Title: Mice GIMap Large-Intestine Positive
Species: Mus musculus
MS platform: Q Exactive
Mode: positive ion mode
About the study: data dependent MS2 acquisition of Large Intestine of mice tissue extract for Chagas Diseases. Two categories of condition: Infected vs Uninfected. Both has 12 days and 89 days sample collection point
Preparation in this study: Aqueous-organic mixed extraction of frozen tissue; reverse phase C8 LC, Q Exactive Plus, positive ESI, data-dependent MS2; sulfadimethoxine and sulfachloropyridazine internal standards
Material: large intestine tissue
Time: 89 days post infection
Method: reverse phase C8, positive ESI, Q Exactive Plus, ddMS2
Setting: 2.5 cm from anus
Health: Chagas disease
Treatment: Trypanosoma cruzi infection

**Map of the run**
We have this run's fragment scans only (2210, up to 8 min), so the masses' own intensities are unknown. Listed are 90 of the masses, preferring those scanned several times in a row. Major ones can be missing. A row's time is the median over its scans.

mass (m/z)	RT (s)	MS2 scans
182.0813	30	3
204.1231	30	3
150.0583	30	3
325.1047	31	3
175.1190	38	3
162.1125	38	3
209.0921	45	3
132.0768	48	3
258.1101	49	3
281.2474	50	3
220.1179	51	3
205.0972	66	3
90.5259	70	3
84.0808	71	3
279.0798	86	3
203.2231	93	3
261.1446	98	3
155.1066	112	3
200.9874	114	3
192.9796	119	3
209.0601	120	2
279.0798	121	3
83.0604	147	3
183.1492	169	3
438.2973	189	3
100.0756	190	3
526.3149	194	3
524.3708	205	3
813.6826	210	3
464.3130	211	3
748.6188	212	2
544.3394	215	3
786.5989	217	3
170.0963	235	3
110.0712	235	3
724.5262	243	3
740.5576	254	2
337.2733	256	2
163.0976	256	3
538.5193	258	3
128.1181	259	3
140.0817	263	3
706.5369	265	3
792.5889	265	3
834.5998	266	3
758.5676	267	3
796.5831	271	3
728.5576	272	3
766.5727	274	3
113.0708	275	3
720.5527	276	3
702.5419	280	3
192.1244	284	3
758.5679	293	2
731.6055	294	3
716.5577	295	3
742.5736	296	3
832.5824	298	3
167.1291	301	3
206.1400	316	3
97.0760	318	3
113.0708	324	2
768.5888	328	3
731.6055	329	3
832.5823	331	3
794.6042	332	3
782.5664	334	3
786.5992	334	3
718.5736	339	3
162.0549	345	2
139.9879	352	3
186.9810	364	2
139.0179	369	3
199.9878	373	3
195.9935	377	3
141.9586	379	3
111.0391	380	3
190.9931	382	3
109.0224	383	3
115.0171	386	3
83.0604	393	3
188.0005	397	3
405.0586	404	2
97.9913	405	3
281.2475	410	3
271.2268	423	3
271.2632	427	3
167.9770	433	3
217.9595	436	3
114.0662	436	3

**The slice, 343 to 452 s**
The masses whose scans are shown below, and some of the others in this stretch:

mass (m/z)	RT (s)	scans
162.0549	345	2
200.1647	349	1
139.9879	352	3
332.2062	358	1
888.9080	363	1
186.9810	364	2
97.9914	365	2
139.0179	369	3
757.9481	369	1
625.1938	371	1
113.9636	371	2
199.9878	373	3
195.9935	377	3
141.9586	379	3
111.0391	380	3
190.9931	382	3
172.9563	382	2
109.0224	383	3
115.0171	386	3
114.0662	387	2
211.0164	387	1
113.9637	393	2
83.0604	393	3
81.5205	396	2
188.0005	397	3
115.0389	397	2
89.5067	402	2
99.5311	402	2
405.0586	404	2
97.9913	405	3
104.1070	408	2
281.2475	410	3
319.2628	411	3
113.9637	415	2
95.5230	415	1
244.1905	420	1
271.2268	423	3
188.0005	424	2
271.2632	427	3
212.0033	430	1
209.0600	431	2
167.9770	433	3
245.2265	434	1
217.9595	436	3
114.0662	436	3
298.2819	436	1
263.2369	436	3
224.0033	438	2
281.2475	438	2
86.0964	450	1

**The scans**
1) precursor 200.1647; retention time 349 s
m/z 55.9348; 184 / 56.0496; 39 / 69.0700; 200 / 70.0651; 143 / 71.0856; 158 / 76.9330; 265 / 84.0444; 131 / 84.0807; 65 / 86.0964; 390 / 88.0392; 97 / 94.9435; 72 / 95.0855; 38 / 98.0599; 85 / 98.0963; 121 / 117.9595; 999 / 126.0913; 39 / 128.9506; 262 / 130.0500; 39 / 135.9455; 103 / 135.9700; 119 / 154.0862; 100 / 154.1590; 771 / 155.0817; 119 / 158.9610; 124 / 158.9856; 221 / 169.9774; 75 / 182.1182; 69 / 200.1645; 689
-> The ion is C11H22NO2+. A better scan would help confirm this.

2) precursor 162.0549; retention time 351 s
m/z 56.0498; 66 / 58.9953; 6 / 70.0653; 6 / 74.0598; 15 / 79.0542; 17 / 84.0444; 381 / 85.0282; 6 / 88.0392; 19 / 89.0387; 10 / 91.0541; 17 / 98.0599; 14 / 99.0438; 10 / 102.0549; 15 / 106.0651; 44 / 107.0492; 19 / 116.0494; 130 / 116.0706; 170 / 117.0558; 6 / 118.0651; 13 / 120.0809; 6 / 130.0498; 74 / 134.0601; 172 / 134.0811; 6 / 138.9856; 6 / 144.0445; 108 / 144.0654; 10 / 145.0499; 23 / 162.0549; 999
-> Likely formula C9H7NO2 ([M+H]+, ion C9H8NO2+).

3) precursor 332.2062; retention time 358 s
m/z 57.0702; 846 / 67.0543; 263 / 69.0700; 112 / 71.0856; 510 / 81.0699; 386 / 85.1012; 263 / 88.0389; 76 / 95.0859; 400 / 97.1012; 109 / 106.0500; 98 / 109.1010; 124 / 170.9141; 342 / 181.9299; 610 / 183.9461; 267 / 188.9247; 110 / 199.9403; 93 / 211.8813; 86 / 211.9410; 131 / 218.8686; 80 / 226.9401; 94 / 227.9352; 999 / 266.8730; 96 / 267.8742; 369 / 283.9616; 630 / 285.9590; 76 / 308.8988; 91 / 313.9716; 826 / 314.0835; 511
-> Small ions: 109.1010 C8H13+, 106.0500 C3H8NO3+, 97.1012 C7H13+, 95.0859 C7H11+, 88.0389 C3H6NO2+, 85.1012 C6H13+, 81.0699 C6H9+, 71.0856 C5H11+, 69.0700 C5H9+, 67.0543 C5H7+, 57.0702 C4H9+. No formula scored well. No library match.

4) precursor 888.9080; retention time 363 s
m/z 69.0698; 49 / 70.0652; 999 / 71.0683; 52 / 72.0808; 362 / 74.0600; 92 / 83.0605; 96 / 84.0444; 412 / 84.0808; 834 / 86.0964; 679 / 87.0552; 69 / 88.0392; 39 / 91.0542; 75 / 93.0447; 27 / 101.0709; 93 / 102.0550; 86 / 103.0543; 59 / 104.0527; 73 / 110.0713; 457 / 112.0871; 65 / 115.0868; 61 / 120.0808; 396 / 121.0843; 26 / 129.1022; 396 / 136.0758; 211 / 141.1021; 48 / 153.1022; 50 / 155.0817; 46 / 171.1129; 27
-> Small ions: 153.1022 C8H13N2O+, 136.0758 C8H10NO+, 129.1022 C6H13N2O+, 120.0808 C8H10N+, 115.0868 C5H11N2O+, 112.0871 C5H10N3+, 110.0713 C5H8N3+, 103.0543 C8H7+, 102.0550 C4H8NO2+, 101.0709 C4H9N2O+, 91.0542 C7H7+, 87.0552 C3H7N2O+, 86.0964 C5H12N+, 84.0808 C5H10N+, 84.0444 C4H6NO+, 83.0605 C4H7N2+, 74.0600 C3H8NO+, 72.0808 C4H10N+, 70.0652 C4H8N+. Often a marker: 136.0758 (tyrosine immonium), 120.0808 (phenylalanine immonium), 110.0713 (histidine immonium); isomers are possible. No formula scored well. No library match.

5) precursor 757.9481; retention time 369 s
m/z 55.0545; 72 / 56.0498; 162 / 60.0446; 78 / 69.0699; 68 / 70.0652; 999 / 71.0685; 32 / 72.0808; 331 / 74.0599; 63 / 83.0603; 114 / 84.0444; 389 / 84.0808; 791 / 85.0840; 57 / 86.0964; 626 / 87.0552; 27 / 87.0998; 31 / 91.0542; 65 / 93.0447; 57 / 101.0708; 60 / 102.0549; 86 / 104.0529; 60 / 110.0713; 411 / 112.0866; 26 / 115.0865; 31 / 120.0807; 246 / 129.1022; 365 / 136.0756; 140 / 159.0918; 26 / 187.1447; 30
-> Small ions: 136.0756 C8H10NO+, 129.1022 C6H13N2O+, 120.0807 C8H10N+, 110.0713 C5H8N3+, 102.0549 C4H8NO2+, 101.0708 C4H9N2O+, 93.0447 C5H5N2+, 91.0542 C7H7+, 86.0964 C5H12N+, 84.0808 C5H10N+, 84.0444 C4H6NO+, 83.0603 C4H7N2+, 74.0599 C3H8NO+, 72.0808 C4H10N+, 70.0652 C4H8N+, 69.0699 C5H9+, 60.0446 C2H6NO+, 56.0498 C3H6N+, 55.0545 C4H7+. Often a marker: 120.0807 (phenylalanine immonium), 110.0713 (histidine immonium), 86.0964 (leucine or isoleucine immonium); isomers are possible. No formula scored well. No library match.

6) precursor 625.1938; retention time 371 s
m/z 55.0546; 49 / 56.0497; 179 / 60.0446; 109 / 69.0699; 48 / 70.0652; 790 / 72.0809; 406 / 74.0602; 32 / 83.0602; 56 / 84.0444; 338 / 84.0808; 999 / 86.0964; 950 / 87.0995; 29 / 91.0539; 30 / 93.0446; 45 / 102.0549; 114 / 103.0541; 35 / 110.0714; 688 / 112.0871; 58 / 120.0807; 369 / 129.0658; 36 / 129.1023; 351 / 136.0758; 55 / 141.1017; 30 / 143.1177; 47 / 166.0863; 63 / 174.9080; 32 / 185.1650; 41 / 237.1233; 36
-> Small ions: 136.0758 C8H10NO+, 129.1023 C6H13N2O+, 120.0807 C8H10N+, 112.0871 C5H10N3+, 110.0714 C5H8N3+, 102.0549 C4H8NO2+, 86.0964 C5H12N+, 84.0808 C5H10N+, 84.0444 C4H6NO+, 83.0602 C4H7N2+, 72.0809 C4H10N+, 70.0652 C4H8N+, 60.0446 C2H6NO+, 56.0497 C3H6N+. Often a marker: 120.0807 (phenylalanine immonium), 110.0714 (histidine immonium), 86.0964 (leucine or isoleucine immonium); isomers are possible. No formula scored well. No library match.

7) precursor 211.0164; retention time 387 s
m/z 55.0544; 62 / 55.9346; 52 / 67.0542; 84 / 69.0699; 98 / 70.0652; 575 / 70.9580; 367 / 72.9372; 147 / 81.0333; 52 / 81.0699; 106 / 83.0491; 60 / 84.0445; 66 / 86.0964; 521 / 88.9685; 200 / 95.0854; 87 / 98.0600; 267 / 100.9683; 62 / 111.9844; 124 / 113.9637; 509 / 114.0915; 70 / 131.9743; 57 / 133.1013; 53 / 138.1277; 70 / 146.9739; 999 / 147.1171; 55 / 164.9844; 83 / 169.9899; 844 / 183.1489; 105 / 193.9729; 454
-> Probably not a sample metabolite as such: iron adduct ion, FeC7H11N2O2+.

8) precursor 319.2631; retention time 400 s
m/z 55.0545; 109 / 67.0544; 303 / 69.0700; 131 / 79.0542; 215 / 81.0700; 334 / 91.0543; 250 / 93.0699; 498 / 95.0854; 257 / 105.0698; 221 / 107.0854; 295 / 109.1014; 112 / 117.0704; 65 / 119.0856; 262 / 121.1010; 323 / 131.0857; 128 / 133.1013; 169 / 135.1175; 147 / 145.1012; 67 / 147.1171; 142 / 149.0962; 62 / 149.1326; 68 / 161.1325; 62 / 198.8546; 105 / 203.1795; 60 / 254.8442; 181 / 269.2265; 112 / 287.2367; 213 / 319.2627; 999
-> Tentatively the lipid FA 20:3;O methyl ester (C21H36O3, [M+H-H2O]+).
Fragment ions: 319.2627 C21H35O2+ precursor; 287.2367 C20H31O+ loss of CH4O; 269.2265 C20H29+; 203.1795 C15H23+ loss of C6H12O2; 161.1325 C12H17+ loss of C9H18O2; 149.1326 C11H17+ loss of C10H18O2; 149.0962 C10H13O+ loss of C11H22O; 147.1171 C11H15+ loss of C10H20O2; 145.1012 C11H13+ loss of C10H22O2; 135.1175 C10H15+ loss of C11H20O2; 133.1013 C10H13+ loss of C11H22O2; 131.0857 C10H11+ loss of C11H24O2; 121.1010 C9H13+ loss of C12H22O2; 119.0856 C9H11+; 117.0704 C9H9+; 109.1014 C8H13+; 107.0854 C8H11+; 105.0698 C8H9+; 95.0854 C7H11+; 93.0699 C7H9+; 91.0543 C7H7+; 81.0700 C6H9+; 79.0542 C6H7+; 69.0700 C5H9+; 67.0544 C5H7+; 55.0545 C4H7+

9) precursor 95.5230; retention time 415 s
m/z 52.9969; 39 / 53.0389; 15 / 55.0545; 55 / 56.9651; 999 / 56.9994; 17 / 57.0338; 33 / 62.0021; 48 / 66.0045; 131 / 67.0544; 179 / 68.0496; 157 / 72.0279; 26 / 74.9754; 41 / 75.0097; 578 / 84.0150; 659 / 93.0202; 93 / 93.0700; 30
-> No formula scored well. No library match.

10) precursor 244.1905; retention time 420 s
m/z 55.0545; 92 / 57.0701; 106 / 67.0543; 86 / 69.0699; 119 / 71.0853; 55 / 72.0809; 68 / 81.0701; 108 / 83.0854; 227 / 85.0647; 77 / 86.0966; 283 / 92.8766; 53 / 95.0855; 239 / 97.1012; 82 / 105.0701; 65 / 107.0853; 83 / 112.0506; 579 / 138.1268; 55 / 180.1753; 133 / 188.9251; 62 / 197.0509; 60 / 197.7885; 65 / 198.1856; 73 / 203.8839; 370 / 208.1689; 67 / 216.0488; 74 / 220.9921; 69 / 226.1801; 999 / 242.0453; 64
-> Likely formula C13H25NO3 ([M+H]+, ion C13H26NO3+).
Fragment ions: 226.1801 C13H24NO2+ loss of H2O; 208.1689 C13H22NO+ loss of 2 H2O; 198.1856 C12H24NO+ loss of CH2O2; 180.1753 C12H22N+ loss of CH2O2 + H2O; 138.1268 C9H16N+ loss of C4H10O3; 107.0853 C8H11+; 105.0701 C8H9+; 97.1012 C7H13+ loss of C6H13NO3; 95.0855 C7H11+ loss of C6H15NO3; 86.0966 C5H12N+ loss of C8H14O3; 85.0647 C5H9O+ loss of C8H17NO2; 83.0854 C6H11+ loss of C7H15NO3; 81.0701 C6H9+ loss of C7H17NO3; 72.0809 C4H10N+ loss of C9H16O3; 71.0853 C5H11+ loss of C8H15NO3; 69.0699 C5H9+ loss of C8H17NO3; 67.0543 C5H7+ loss of C8H19NO3; 57.0701 C4H9+ loss of C9H17NO3; 55.0545 C4H7+ loss of C9H19NO3

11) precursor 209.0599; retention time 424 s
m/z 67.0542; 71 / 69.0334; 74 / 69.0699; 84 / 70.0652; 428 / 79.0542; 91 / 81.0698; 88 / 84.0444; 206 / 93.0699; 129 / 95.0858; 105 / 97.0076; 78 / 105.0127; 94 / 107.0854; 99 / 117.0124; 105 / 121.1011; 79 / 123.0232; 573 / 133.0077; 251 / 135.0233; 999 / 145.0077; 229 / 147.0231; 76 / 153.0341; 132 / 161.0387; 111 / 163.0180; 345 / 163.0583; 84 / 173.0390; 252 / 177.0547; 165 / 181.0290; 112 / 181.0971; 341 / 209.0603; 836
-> Mass differences fit C2H4 to 181.0290, 2 H2O to 173.0390, C2H6O to 163.0180. Small ions: 84.0444 C4H6NO+, 70.0652 C4H8N+, 69.0699 C5H9+, 69.0334 C4H5O+, 67.0542 C5H7+. Often a marker: 84.0444 (glutamate or glutamine fragment), 70.0652 (proline immonium); isomers are possible. No formula scored well. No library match.

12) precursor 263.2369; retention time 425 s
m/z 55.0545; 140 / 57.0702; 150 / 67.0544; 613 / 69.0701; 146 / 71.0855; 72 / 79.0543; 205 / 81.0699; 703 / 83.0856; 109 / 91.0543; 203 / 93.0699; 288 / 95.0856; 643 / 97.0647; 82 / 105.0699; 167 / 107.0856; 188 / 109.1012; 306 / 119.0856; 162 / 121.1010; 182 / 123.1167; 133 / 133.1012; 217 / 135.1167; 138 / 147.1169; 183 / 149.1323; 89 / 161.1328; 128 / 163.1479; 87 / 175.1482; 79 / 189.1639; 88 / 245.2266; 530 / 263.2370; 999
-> The ion is C18H31O+. Likely class: Fatty Acyls.
Fragment ions: 263.2370 C18H31O+ precursor; 245.2266 C18H29+ loss of H2O; 189.1639 C14H21+ loss of C4H10O; 175.1482 C13H19+ loss of C5H12O; 163.1479 C12H19+ loss of C6H12O; 161.1328 C12H17+ loss of C6H14O; 149.1323 C11H17+ loss of C7H14O; 147.1169 C11H15+ loss of C7H16O; 135.1167 C10H15+ loss of C8H16O; 133.1012 C10H13+ loss of C8H18O; 123.1167 C9H15+ loss of C9H16O; 121.1010 C9H13+ loss of C9H18O; 119.0856 C9H11+ loss of C9H20O; 109.1012 C8H13+ loss of C10H18O; 107.0856 C8H11+ loss of C10H20O; 105.0699 C8H9+ loss of C10H22O; 97.0647 C6H9O+ loss of C12H22; 95.0856 C7H11+ loss of C11H20O; 93.0699 C7H9+ loss of C11H22O; 91.0543 C7H7+ loss of C11H24O; 83.0856 C6H11+ loss of C12H20O; 81.0699 C6H9+ loss of C12H22O; 79.0543 C6H7+ loss of C12H24O; 71.0855 C5H11+ loss of C13H20O; 69.0701 C5H9+ loss of C13H22O; 67.0544 C5H7+ loss of C13H24O; 57.0702 C4H9+; 55.0545 C4H7+

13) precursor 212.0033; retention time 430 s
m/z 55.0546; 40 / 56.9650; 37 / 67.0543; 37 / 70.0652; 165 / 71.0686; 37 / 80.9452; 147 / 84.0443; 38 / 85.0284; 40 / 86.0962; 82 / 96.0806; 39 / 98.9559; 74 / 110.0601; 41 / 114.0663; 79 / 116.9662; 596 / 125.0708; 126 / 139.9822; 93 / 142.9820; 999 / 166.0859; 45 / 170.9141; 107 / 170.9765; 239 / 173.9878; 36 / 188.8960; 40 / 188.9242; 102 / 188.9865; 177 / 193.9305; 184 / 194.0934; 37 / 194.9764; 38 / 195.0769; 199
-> No formula scored well. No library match.

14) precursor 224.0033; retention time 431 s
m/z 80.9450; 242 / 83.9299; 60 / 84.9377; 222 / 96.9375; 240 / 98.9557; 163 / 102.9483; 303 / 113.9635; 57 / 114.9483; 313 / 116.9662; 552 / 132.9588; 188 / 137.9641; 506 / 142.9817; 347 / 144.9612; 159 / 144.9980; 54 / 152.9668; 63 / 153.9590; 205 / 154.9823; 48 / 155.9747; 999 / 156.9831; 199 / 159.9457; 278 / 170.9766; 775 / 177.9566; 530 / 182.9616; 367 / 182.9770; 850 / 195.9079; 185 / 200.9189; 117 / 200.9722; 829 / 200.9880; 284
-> Likely inorganic or metal-containing ion.

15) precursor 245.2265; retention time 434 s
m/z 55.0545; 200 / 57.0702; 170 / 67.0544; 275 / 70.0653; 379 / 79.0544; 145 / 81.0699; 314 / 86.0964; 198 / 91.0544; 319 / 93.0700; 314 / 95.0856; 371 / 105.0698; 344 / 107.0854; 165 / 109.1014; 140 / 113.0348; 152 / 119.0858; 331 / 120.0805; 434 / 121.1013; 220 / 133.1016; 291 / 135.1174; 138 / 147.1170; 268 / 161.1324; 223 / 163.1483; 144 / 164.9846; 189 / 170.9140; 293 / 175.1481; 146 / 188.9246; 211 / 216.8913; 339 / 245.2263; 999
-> Small ions: 163.1483 C12H19+, 161.1324 C12H17+, 147.1170 C11H15+, 135.1174 C10H15+, 133.1016 C10H13+, 121.1013 C9H13+, 119.0858 C9H11+, 109.1014 C8H13+, 107.0854 C8H11+, 105.0698 C8H9+, 95.0856 C7H11+, 93.0700 C7H9+, 91.0544 C7H7+, 81.0699 C6H9+, 79.0544 C6H7+, 67.0544 C5H7+, 57.0702 C4H9+, 55.0545 C4H7+. Often a marker: 91.0544 (benzyl or tropylium); isomers are possible. No formula scored well. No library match.

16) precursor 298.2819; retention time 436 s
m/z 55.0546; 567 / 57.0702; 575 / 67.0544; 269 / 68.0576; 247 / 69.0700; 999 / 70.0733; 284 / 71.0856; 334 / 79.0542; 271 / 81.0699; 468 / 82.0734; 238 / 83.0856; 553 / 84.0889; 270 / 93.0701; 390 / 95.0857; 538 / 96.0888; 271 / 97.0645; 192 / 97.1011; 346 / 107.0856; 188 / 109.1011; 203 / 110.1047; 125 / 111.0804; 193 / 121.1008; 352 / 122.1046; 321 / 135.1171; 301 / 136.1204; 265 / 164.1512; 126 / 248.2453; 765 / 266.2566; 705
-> Tentatively the lipid FA 18:1 methyl ester (C19H36O2, [M+H]+). What was isolated is the M+1 isotope of that ion.

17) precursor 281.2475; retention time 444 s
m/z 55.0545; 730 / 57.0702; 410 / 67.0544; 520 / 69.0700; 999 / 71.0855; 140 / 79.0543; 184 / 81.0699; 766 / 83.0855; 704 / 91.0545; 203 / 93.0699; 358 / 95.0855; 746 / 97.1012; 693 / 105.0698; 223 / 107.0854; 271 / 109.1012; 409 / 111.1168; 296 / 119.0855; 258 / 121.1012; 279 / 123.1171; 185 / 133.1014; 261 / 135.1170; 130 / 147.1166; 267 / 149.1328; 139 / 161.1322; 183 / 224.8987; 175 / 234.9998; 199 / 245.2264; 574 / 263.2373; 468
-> [M+H]+ of FA 18:2, C18H32O2; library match, given at the level the spectrum supports.
Fragment ions: 263.2373 C18H31O+ loss of H2O; 245.2264 C18H29+ loss of 2 H2O; 149.1328 C11H17+ loss of C7H16O2; 147.1166 C11H15+; 135.1170 C10H15+ loss of C8H18O2; 133.1014 C10H13+; 123.1171 C9H15+ loss of C9H18O2; 121.1012 C9H13+ loss of C9H20O2; 119.0855 C9H11+; 111.1168 C8H15+ loss of C10H18O2; 109.1012 C8H13+ loss of C10H20O2; 107.0854 C8H11+ loss of C10H22O2; 105.0698 C8H9+; 97.1012 C7H13+ loss of C11H20O2; 95.0855 C7H11+ loss of C11H22O2; 93.0699 C7H9+ loss of C11H24O2; 91.0545 C7H7+; 83.0855 C6H11+ loss of C12H22O2; 81.0699 C6H9+; 79.0543 C6H7+; 71.0855 C5H11+; 69.0700 C5H9+; 67.0544 C5H7+; 57.0702 C4H9+; 55.0545 C4H7+

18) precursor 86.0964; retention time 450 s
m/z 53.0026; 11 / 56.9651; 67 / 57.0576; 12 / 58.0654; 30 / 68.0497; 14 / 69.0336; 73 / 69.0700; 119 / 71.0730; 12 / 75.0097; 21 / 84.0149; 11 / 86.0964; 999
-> Likely formula C5H11N ([M+H]+, ion C5H12N+).

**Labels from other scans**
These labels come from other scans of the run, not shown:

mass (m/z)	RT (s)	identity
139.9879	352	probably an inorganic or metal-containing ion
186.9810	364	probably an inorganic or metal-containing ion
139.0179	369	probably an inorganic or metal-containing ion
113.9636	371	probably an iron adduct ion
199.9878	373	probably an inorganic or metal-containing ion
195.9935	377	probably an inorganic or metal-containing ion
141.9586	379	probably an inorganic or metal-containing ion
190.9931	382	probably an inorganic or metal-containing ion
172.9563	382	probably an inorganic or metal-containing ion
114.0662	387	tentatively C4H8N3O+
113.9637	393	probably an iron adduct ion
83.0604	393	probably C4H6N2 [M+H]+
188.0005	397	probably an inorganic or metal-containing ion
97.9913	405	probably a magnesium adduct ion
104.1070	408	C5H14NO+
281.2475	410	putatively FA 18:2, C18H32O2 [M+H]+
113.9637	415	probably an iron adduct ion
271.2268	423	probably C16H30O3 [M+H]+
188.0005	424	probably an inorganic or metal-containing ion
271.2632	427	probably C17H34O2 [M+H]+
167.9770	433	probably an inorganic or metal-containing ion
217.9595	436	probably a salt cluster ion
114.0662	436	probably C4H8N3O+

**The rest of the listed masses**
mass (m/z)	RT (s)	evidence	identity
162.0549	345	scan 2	probably C9H7NO2 [M+H]+
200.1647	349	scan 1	probably C11H22NO2+
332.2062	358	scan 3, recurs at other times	unassigned (perhaps background, or a peak's tail)
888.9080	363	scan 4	unassigned
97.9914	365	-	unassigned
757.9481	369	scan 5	unassigned
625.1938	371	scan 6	unassigned
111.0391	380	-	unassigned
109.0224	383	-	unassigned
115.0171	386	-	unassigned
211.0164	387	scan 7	probably an iron adduct ion
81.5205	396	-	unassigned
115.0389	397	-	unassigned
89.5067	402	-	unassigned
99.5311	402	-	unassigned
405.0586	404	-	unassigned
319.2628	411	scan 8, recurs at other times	tentatively FA 20:3;O methyl ester, C21H36O3 [M+H-H2O]+ (perhaps background, or a peak's tail)
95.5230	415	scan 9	unassigned
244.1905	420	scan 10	probably C13H25NO3 [M+H]+
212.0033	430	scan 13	unassigned
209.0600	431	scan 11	unassigned
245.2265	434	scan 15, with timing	probably [M+H-2H2O]+ of the molecule that gives 281.2475 (putatively FA 18:2)
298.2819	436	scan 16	perhaps an isotope peak of C19H37O2+
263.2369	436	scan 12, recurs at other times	C18H31O+ (perhaps background, or a peak's tail)
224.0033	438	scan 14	probably an inorganic or metal-containing ion
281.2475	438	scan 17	putatively FA 18:2, C18H32O2 [M+H]+
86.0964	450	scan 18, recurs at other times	probably C5H11N [M+H]+ (perhaps background, or a peak's tail)

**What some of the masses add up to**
- At 438 s, 2 masses probably come from one molecule, putatively FA 18:2 (C18H32O2): 281.2475 [M+H]+ and 245.2265 [M+H-2H2O]+.